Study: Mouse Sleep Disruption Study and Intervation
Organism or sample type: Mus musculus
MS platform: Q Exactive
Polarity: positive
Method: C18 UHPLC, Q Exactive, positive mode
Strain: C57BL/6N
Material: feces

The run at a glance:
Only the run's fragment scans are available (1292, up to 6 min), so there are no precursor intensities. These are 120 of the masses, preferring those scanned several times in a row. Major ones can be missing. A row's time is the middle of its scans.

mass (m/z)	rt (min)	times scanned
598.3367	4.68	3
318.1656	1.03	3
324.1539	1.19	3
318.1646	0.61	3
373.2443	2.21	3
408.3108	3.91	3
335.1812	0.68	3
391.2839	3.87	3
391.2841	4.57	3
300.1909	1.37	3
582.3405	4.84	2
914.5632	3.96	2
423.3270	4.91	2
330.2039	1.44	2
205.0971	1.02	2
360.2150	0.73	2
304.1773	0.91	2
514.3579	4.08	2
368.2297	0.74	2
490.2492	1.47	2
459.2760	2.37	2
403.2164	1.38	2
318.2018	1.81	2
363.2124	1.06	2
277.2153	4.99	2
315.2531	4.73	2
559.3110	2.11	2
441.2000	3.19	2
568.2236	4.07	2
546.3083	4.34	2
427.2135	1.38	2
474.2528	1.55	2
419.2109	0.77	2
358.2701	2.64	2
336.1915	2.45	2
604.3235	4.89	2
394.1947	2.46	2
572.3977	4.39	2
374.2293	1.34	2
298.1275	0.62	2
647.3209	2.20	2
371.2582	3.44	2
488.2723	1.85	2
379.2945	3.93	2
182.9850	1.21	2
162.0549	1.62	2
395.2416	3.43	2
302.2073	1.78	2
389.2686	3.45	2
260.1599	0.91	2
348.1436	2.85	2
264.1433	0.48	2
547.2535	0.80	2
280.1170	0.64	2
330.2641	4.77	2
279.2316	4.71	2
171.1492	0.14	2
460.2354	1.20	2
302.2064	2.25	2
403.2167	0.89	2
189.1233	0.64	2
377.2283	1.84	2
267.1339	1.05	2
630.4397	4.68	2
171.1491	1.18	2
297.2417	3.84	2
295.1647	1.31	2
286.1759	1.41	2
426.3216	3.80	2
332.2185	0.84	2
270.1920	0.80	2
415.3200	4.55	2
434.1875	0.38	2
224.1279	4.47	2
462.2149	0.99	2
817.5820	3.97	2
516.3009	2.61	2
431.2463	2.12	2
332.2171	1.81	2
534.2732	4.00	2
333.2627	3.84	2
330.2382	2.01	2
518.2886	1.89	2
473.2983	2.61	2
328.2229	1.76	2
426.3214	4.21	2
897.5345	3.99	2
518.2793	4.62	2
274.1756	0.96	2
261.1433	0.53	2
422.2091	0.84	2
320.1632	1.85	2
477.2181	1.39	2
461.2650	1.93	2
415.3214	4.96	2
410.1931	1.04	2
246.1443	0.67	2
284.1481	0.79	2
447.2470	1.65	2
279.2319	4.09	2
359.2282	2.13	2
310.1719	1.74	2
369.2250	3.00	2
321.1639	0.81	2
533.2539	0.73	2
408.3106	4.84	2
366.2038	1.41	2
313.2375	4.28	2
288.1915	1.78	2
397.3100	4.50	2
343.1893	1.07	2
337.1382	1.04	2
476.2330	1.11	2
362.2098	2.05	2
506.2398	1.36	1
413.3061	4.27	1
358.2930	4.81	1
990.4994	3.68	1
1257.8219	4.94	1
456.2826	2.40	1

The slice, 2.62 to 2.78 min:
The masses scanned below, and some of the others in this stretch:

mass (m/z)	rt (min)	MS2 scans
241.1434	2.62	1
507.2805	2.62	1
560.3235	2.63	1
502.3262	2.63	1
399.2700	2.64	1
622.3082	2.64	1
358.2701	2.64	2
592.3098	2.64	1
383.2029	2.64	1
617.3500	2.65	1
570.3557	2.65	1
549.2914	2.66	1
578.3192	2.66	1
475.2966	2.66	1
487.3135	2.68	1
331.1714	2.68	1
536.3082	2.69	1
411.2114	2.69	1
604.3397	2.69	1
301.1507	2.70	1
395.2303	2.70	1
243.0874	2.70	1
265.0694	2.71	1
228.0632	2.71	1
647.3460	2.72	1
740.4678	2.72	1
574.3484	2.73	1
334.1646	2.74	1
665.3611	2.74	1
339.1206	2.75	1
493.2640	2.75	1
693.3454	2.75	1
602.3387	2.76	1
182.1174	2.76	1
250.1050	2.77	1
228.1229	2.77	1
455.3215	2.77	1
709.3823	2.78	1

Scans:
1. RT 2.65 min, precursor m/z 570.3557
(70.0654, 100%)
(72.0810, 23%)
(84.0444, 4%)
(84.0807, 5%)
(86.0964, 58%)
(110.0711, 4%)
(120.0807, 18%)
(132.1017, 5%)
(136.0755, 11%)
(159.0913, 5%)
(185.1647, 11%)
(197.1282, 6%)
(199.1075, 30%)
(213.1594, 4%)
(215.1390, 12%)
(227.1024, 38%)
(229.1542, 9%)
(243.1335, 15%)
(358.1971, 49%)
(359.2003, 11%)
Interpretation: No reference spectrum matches. Formula: undetermined. Low-mass fragments fit 159.0913 C10H11N2+, 86.0964 C5H12N+, 72.0810 C4H10N+, 70.0654 C4H8N+.

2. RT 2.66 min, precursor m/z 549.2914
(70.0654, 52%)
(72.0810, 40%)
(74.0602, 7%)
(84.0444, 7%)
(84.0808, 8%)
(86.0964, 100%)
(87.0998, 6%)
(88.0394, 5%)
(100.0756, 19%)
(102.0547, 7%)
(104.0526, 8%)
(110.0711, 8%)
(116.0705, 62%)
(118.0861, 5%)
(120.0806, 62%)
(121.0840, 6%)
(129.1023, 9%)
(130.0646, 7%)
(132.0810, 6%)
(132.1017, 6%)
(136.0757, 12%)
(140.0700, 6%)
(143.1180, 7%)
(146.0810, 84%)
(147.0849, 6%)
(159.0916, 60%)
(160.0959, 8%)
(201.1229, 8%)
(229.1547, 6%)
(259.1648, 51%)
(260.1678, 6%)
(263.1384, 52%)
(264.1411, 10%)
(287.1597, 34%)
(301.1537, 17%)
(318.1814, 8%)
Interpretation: C27H41N4O8+; most likely C27H40N4O8 as [M+H]+. No structure assigned.
Peak formulas, by exact mass:
- 318.1814 = C17H24N3O3+
- 301.1537 = C17H21N2O3+
- 287.1597 = C13H23N2O5+
- 263.1384 = C14H19N2O3+
- 259.1648 = C12H23N2O4+
- 229.1547 = C11H21N2O3+
- 201.1229 = C9H17N2O3+
- 159.0916 = C10H11N2+
- 146.0810 = C6H12NO3+
- 143.1180 = C7H15N2O+
- 140.0700 = C7H10NO2+
- 136.0757 = C8H10NO+
- 132.1017 = C6H14NO2+
- 132.0810 = C9H10N+
- 130.0646 = C9H8N+
- 118.0861 = C5H12NO2+
- 116.0705 = C5H10NO2+
- 110.0711 = C5H8N3+
- 102.0547 = C4H8NO2+
- 100.0756 = C5H10NO+
- 88.0394 = C3H6NO2+
- 86.0964 = C5H12N+
- 84.0808 = C5H10N+
- 84.0444 = C4H6NO+
- 74.0602 = C3H8NO+
- 72.0810 = C4H10N+
- 70.0654 = C4H8N+

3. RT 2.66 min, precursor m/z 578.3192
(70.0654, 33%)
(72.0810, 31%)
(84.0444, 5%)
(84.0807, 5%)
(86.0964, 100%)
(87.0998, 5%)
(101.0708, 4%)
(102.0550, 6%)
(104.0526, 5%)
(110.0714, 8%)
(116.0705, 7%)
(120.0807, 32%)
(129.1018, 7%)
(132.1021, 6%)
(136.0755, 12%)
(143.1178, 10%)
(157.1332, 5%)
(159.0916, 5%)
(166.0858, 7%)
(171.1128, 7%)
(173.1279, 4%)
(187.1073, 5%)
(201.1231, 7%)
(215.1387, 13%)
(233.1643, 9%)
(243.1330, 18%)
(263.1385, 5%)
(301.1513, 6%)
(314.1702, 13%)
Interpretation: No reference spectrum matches. Formula: undetermined. Low-mass fragments fit 132.1021 C6H14NO2+, 116.0705 C5H10NO2+, 102.0550 C4H8NO2+, 86.0964 C5H12N+, 84.0807 C5H10N+, 72.0810 C4H10N+, 70.0654 C4H8N+.

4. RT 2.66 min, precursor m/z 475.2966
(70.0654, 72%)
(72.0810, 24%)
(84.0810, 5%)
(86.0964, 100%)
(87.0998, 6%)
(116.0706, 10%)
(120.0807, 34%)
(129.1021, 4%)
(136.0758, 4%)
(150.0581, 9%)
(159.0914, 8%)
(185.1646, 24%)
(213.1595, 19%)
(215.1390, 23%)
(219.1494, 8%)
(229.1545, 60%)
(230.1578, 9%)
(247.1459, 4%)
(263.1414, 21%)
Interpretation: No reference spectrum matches. Formula candidates: C27H43N2O3S+, score 0.08. Low-mass fragments fit 159.0914 C10H11N2+, 116.0706 C5H10NO2+, 86.0964 C5H12N+, 84.0810 C5H10N+, 72.0810 C4H10N+, 70.0654 C4H8N+.

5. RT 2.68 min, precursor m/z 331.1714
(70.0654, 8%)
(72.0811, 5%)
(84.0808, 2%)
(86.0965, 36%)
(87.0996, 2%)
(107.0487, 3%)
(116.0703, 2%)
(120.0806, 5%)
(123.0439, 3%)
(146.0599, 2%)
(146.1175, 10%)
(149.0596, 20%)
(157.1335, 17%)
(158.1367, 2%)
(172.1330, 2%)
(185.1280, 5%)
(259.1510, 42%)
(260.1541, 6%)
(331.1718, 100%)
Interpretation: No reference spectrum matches. Formula: undetermined. Low-mass fragments fit 86.0965 C5H12N+, 84.0808 C5H10N+, 72.0811 C4H10N+, 70.0654 C4H8N+.

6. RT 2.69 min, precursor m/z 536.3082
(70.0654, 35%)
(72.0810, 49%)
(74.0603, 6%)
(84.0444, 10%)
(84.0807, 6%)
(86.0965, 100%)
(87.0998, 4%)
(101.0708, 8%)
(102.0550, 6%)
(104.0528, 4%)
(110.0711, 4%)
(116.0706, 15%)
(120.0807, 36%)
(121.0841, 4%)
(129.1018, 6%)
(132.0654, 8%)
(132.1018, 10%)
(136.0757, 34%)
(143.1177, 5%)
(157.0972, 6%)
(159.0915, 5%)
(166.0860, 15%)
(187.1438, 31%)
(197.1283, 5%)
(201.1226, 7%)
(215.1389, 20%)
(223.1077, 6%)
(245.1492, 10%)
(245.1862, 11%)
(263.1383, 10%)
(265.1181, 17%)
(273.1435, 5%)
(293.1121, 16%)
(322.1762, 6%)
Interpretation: C26H42N5O7+; most likely C26H41N5O7 as [M+H]+. No structure assigned.
Peak formulas, by exact mass:
- 322.1762 = C16H24N3O4+
- 293.1121 = C14H17N2O5+
- 273.1435 = C12H21N2O5+
- 265.1181 = C13H17N2O4+
- 263.1383 = C14H19N2O3+
- 245.1862 = C12H25N2O3+
- 245.1492 = C11H21N2O4+
- 223.1077 = C11H15N2O3+
- 215.1389 = C10H19N2O3+
- 201.1226 = C9H17N2O3+
- 197.1283 = C10H17N2O2+
- 187.1438 = C9H19N2O2+
- 166.0860 = C9H12NO2+
- 159.0915 = C10H11N2+
- 157.0972 = C7H13N2O2+
- 143.1177 = C7H15N2O+
- 136.0757 = C8H10NO+
- 132.1018 = C6H14NO2+
- 132.0654 = C5H10NO3+
- 116.0706 = C5H10NO2+
- 110.0711 = C5H8N3+
- 102.0550 = C4H8NO2+
- 101.0708 = C4H9N2O+
- 86.0965 = C5H12N+
- 84.0807 = C5H10N+
- 84.0444 = C4H6NO+
- 74.0603 = C3H8NO+
- 72.0810 = C4H10N+
- 70.0654 = C4H8N+

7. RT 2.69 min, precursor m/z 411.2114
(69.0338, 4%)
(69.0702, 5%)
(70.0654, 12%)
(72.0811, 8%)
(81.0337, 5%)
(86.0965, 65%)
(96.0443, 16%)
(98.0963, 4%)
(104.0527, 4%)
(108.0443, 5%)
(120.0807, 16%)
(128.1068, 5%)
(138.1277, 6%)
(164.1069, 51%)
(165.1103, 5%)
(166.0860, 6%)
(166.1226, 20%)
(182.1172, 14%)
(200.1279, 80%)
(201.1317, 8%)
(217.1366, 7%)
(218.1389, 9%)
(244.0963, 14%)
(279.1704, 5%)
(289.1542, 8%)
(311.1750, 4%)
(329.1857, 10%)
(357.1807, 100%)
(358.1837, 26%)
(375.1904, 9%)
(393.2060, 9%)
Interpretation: C20H31N2O7+; most likely C20H30N2O7 as [M+H]+. No structure assigned. Class: Carboxylic acids and derivatives. A better scan would help confirm this.
Peak formulas, by exact mass:
- 375.1904 = C20H27N2O5+ (loss of 2 H2O)
- 357.1807 = C20H25N2O4+ (loss of 3 H2O)
- 329.1857 = C19H25N2O3+
- 311.1750 = C19H23N2O2+
- 289.1542 = C16H21N2O3+
- 279.1704 = C15H23N2O3+
- 218.1389 = C10H20NO4+
- 200.1279 = C10H18NO3+
- 182.1172 = C10H16NO2+
- 166.1226 = C10H16NO+
- 166.0860 = C9H12NO2+
- 164.1069 = C10H14NO+
- 138.1277 = C9H16N+
- 128.1068 = C7H14NO+
- 108.0443 = C6H6NO+
- 98.0963 = C6H12N+
- 96.0443 = C5H6NO+
- 86.0965 = C5H12N+
- 81.0337 = C5H5O+
- 72.0811 = C4H10N+
- 70.0654 = C4H8N+
- 69.0702 = C5H9+
- 69.0338 = C4H5O+

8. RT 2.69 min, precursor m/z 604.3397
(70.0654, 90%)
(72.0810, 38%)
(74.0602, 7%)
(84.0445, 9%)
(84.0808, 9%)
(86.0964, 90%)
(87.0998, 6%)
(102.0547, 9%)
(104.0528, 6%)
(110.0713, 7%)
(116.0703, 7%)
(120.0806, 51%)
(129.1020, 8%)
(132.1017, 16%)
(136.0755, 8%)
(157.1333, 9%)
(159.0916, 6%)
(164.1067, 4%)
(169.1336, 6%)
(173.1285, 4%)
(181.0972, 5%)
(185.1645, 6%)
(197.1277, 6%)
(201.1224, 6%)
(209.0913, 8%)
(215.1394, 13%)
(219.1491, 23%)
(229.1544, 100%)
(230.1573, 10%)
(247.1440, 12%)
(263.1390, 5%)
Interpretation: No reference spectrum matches. Formula: undetermined. Low-mass fragments fit 159.0916 C10H11N2+, 116.0703 C5H10NO2+, 102.0547 C4H8NO2+, 86.0964 C5H12N+, 84.0808 C5H10N+, 84.0445 C4H6NO+, 74.0602 C3H8NO+, 72.0810 C4H10N+, 70.0654 C4H8N+.

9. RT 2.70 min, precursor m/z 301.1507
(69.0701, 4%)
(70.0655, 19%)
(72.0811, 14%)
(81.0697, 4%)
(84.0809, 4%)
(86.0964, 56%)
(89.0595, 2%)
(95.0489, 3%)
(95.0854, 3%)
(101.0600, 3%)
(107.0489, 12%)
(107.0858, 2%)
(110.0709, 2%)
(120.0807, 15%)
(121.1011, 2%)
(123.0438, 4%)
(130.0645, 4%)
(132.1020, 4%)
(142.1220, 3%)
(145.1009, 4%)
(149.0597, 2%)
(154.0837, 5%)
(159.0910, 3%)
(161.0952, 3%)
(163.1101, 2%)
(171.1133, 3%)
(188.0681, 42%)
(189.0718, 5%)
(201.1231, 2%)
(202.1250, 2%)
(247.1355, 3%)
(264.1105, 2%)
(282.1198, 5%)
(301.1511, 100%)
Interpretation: Tentative composition C12H21N4O5+. The call may need more than this one scan.
Peak formulas, by exact mass:
- 301.1511 = precursor
- 201.1231 = C9H17N2O3+
- 171.1133 = C8H15N2O2+
- 159.0910 = C10H11N2+
- 149.0597 = C9H9O2+
- 142.1220 = C8H16NO+
- 132.1020 = C6H14NO2+
- 130.0645 = C9H8N+
- 123.0438 = C7H7O2+
- 121.1011 = C9H13+
- 110.0709 = C5H8N3+
- 107.0858 = C8H11+
- 107.0489 = C7H7O+
- 101.0600 = C5H9O2+
- 95.0854 = C7H11+
- 95.0489 = C6H7O+
- 89.0595 = C4H9O2+
- 86.0964 = C5H12N+
- 84.0809 = C5H10N+
- 81.0697 = C6H9+
- 72.0811 = C4H10N+
- 70.0655 = C4H8N+
- 69.0701 = C5H9+

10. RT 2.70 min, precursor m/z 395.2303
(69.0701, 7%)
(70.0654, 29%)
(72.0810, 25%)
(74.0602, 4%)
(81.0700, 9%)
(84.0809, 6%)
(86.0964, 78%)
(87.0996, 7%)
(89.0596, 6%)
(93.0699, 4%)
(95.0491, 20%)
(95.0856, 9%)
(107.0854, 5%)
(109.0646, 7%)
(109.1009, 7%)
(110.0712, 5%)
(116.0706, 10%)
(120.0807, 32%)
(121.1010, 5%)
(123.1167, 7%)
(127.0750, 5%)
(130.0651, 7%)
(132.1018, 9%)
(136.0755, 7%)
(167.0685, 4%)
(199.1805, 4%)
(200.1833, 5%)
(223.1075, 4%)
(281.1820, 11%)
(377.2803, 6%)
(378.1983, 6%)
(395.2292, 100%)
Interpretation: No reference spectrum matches. Formula: undetermined. Low-mass fragments fit 130.0651 C9H8N+, 123.1167 C9H15+, 121.1010 C9H13+, 116.0706 C5H10NO2+, 109.1009 C8H13+, 107.0854 C8H11+, 95.0856 C7H11+, 89.0596 C4H9O2+, 86.0964 C5H12N+, 84.0809 C5H10N+, 81.0700 C6H9+, 74.0602 C3H8NO+, 72.0810 C4H10N+, 70.0654 C4H8N+, 69.0701 C5H9+.

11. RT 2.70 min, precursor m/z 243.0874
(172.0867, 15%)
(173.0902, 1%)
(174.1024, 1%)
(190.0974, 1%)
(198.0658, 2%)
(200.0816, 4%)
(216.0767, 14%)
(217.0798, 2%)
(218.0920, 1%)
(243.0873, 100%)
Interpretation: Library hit: lumichrome; C12H10N4O2; [M+H]+; Cc1cc2nc3[nH]c(=O)[nH]c(=O)c3nc2cc1C. Compound class: Organoheterocyclic compounds > Pteridines and derivatives.
Peak formulas, by exact mass:
- 243.0873 = precursor
- 216.0767 = C11H10N3O2+ (loss of HCN)
- 200.0816 = C11H10N3O+ (loss of HNCO)
- 198.0658 = C11H8N3O+ (loss of CH3NO)
- 172.0867 = C10H10N3+ (loss of C2HNO2)

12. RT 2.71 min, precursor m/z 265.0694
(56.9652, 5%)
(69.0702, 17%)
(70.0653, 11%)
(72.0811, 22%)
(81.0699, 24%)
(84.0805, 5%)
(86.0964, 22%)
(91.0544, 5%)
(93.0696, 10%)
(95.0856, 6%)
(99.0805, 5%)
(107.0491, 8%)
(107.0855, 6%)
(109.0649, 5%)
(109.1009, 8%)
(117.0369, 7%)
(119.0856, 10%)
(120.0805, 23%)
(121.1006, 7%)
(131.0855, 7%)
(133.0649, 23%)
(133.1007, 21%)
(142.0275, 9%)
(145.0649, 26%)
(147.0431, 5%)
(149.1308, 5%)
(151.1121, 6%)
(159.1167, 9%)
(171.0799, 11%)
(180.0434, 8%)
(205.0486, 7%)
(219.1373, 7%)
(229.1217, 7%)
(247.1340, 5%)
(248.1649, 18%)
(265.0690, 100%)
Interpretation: Comes out with scan 11, and together they fit one molecule, C12H10N4O2, as [M+H]+ there and [M+Na]+ here. So this ion is probably C12H10N4NaO2+.

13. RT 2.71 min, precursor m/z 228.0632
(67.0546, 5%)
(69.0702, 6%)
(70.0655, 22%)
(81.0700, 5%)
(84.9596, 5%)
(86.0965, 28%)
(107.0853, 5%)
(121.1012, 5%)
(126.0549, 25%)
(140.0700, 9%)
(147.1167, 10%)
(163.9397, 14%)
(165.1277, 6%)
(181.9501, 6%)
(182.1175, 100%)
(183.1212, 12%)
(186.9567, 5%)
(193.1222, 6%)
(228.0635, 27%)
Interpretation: Probably not a sample metabolite as such: iron adduct ion, FeC4H18N3O4+. A better scan would help confirm this.

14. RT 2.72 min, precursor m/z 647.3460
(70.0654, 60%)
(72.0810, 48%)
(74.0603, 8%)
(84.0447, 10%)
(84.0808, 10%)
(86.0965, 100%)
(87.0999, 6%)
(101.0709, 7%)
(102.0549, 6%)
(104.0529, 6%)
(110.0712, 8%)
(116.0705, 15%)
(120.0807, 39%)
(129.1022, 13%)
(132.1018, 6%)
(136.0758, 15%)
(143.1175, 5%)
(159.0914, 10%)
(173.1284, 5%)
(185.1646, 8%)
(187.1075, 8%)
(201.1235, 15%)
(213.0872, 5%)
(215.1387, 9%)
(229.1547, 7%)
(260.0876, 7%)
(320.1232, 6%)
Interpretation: Tentative composition C28H51N6O9S+.
Peak formulas, by exact mass:
- 260.0876 = C9H14N3O6+
- 229.1547 = C11H21N2O3+
- 215.1387 = C10H19N2O3+
- 201.1235 = C9H17N2O3+
- 187.1075 = C8H15N2O3+
- 185.1646 = C10H21N2O+
- 173.1284 = C8H17N2O2+
- 159.0914 = C10H11N2+
- 143.1175 = C7H15N2O+
- 136.0758 = C8H10NO+
- 132.1018 = C6H14NO2+
- 116.0705 = C5H10NO2+
- 110.0712 = C5H8N3+
- 104.0529 = C4H10NS+
- 102.0549 = C4H8NO2+
- 101.0709 = C4H9N2O+
- 86.0965 = C5H12N+
- 84.0808 = C5H10N+
- 84.0447 = C4H6NO+
- 74.0603 = C3H8NO+
- 72.0810 = C4H10N+
- 70.0654 = C4H8N+

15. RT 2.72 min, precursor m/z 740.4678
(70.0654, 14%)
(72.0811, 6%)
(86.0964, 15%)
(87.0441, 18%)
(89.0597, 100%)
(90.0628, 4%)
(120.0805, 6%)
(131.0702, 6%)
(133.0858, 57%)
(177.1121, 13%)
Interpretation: Likely HO-PEG16-OH, OCCOCCOCCOCCOCCOCCOCCOCCOCCOCCOCCOCCOCCOCCOCCOCCO (C32H66O17, [M+NH4]+). Class: Organooxygen compounds.
Peak formulas, by exact mass:
- 177.1121 = C8H17O4+
- 133.0858 = C6H13O3+
- 131.0702 = C6H11O3+
- 89.0597 = C4H9O2+
- 87.0441 = C4H7O2+
Chance of each structure for C32H66O17 [M+NH4]+:
- HO-PEG16-OH, OCCOCCOCCOCCOCCOCCOCCOCCOCCOCCOCCOCCOCCOCCOCCOCCO 81%
- something else 19%

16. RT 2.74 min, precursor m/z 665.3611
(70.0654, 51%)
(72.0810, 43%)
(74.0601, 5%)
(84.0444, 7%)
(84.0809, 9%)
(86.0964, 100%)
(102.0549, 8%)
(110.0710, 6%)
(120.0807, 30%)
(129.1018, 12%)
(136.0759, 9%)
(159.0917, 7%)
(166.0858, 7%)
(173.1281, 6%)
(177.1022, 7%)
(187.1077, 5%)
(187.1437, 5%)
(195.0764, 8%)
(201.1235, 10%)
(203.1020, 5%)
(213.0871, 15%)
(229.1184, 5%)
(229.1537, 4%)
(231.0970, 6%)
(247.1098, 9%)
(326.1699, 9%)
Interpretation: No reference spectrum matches. Formula: undetermined. Low-mass fragments fit 159.0917 C10H11N2+, 136.0759 C8H10NO+, 110.0710 C5H8N3+, 102.0549 C4H8NO2+, 86.0964 C5H12N+, 84.0809 C5H10N+, 84.0444 C4H6NO+, 74.0601 C3H8NO+, 72.0810 C4H10N+, 70.0654 C4H8N+.

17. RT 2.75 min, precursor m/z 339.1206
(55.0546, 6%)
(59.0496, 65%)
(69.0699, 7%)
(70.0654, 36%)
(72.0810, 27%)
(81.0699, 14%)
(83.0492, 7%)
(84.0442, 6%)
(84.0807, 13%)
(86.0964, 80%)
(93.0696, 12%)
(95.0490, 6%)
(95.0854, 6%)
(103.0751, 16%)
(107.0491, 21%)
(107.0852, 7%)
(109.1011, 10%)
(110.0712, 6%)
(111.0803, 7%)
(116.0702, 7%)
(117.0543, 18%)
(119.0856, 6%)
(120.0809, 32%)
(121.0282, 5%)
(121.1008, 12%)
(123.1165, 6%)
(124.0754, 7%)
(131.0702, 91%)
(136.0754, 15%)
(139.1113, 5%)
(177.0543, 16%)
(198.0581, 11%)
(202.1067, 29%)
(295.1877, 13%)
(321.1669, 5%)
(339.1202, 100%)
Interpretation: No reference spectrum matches. Formula candidates: C12H23N2O7S+, score 0.09. Low-mass fragments fit 123.1165 C9H15+, 121.1008 C9H13+, 119.0856 C9H11+, 117.0543 C5H9O3+, 116.0702 C5H10NO2+, 109.1011 C8H13+, 107.0852 C8H11+, 95.0854 C7H11+, 93.0696 C7H9+, 86.0964 C5H12N+, 84.0807 C5H10N+, 84.0442 C4H6NO+, 81.0699 C6H9+, 72.0810 C4H10N+, 70.0654 C4H8N+, 69.0699 C5H9+, 59.0496 C3H7O+, 55.0546 C4H7+.

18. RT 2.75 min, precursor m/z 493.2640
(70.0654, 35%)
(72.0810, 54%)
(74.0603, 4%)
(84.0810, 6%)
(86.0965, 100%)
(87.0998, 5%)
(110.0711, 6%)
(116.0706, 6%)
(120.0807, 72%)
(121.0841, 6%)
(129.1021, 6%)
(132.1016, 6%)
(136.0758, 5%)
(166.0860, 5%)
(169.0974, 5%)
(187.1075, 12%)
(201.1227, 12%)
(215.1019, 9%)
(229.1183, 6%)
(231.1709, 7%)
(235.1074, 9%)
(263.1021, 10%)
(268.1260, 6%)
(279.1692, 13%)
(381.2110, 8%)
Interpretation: C24H37N4O7+; most likely C24H36N4O7 as [M+H]+. No structure assigned.
Peak formulas, by exact mass:
- 381.2110 = C18H29N4O5+
- 279.1692 = C15H23N2O3+
- 263.1021 = C13H15N2O4+
- 235.1074 = C12H15N2O3+
- 231.1709 = C11H23N2O3+
- 229.1183 = C10H17N2O4+
- 215.1019 = C9H15N2O4+
- 201.1227 = C9H17N2O3+
- 187.1075 = C8H15N2O3+
- 169.0974 = C8H13N2O2+
- 166.0860 = C9H12NO2+
- 136.0758 = C8H10NO+
- 132.1016 = C6H14NO2+
- 116.0706 = C5H10NO2+
- 110.0711 = C5H8N3+
- 86.0965 = C5H12N+
- 84.0810 = C5H10N+
- 74.0603 = C3H8NO+
- 72.0810 = C4H10N+
- 70.0654 = C4H8N+

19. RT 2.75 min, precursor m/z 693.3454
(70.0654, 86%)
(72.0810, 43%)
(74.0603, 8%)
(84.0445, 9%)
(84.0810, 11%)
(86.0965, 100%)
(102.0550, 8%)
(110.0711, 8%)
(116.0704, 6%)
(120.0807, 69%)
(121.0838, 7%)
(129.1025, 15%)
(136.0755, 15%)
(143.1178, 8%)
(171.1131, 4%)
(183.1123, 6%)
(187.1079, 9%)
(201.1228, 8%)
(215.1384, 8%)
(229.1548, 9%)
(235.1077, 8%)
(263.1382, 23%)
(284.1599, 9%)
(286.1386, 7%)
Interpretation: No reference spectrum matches. Formula: undetermined. Low-mass fragments fit 116.0704 C5H10NO2+, 102.0550 C4H8NO2+, 86.0965 C5H12N+, 84.0810 C5H10N+, 84.0445 C4H6NO+, 74.0603 C3H8NO+, 72.0810 C4H10N+, 70.0654 C4H8N+.

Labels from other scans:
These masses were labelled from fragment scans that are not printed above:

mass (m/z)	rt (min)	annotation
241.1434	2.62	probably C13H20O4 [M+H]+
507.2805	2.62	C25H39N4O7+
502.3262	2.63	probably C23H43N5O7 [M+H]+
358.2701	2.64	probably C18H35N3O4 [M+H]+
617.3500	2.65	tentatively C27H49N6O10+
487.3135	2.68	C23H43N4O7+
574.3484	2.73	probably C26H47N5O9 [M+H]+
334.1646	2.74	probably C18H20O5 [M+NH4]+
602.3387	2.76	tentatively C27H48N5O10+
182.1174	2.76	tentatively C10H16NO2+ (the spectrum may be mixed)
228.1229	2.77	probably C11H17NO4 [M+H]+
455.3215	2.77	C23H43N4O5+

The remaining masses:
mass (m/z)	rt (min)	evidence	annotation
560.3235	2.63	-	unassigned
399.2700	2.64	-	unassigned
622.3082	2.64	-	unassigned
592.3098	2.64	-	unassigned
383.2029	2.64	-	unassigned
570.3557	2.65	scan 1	unassigned
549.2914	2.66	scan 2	probably C27H40N4O8 [M+H]+
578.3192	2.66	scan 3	unassigned
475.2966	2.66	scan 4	unassigned
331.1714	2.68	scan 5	unassigned
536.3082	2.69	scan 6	probably C26H41N5O7 [M+H]+
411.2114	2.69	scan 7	probably C20H30N2O7 [M+H]+
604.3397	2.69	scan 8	unassigned
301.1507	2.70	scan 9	tentatively C12H21N4O5+
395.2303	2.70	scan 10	unassigned
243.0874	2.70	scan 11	putatively lumichrome, C12H10N4O2 [M+H]+
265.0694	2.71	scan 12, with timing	probably [M+Na]+ of the molecule that gives 243.0874 (putatively lumichrome)
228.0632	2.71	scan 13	probably an iron adduct ion
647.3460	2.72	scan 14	tentatively C28H51N6O9S+
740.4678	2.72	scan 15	likely HO-PEG16-OH, C32H66O17 [M+NH4]+, usually a lab contaminant
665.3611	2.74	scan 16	unassigned
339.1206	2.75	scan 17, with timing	probably [M+Na]+ of the molecule that gives 334.1646 (C18H20O5)
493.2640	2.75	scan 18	probably C24H36N4O7 [M+H]+
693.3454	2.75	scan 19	unassigned
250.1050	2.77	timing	probably [M+Na]+ of the molecule that gives 228.1229 (C11H17NO4)
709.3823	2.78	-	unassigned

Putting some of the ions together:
- At 2.70 min, 2 masses probably come from one molecule, putatively lumichrome (C12H10N4O2): 243.0874 [M+H]+ and 265.0694 [M+Na]+.
- At 2.74 min, 2 masses probably come from one molecule, C18H20O5: 334.1646 [M+NH4]+ and 339.1206 [M+Na]+.
- At 2.77 min, 2 masses probably come from one molecule, C11H17NO4: 228.1229 [M+H]+ and 250.1050 [M+Na]+.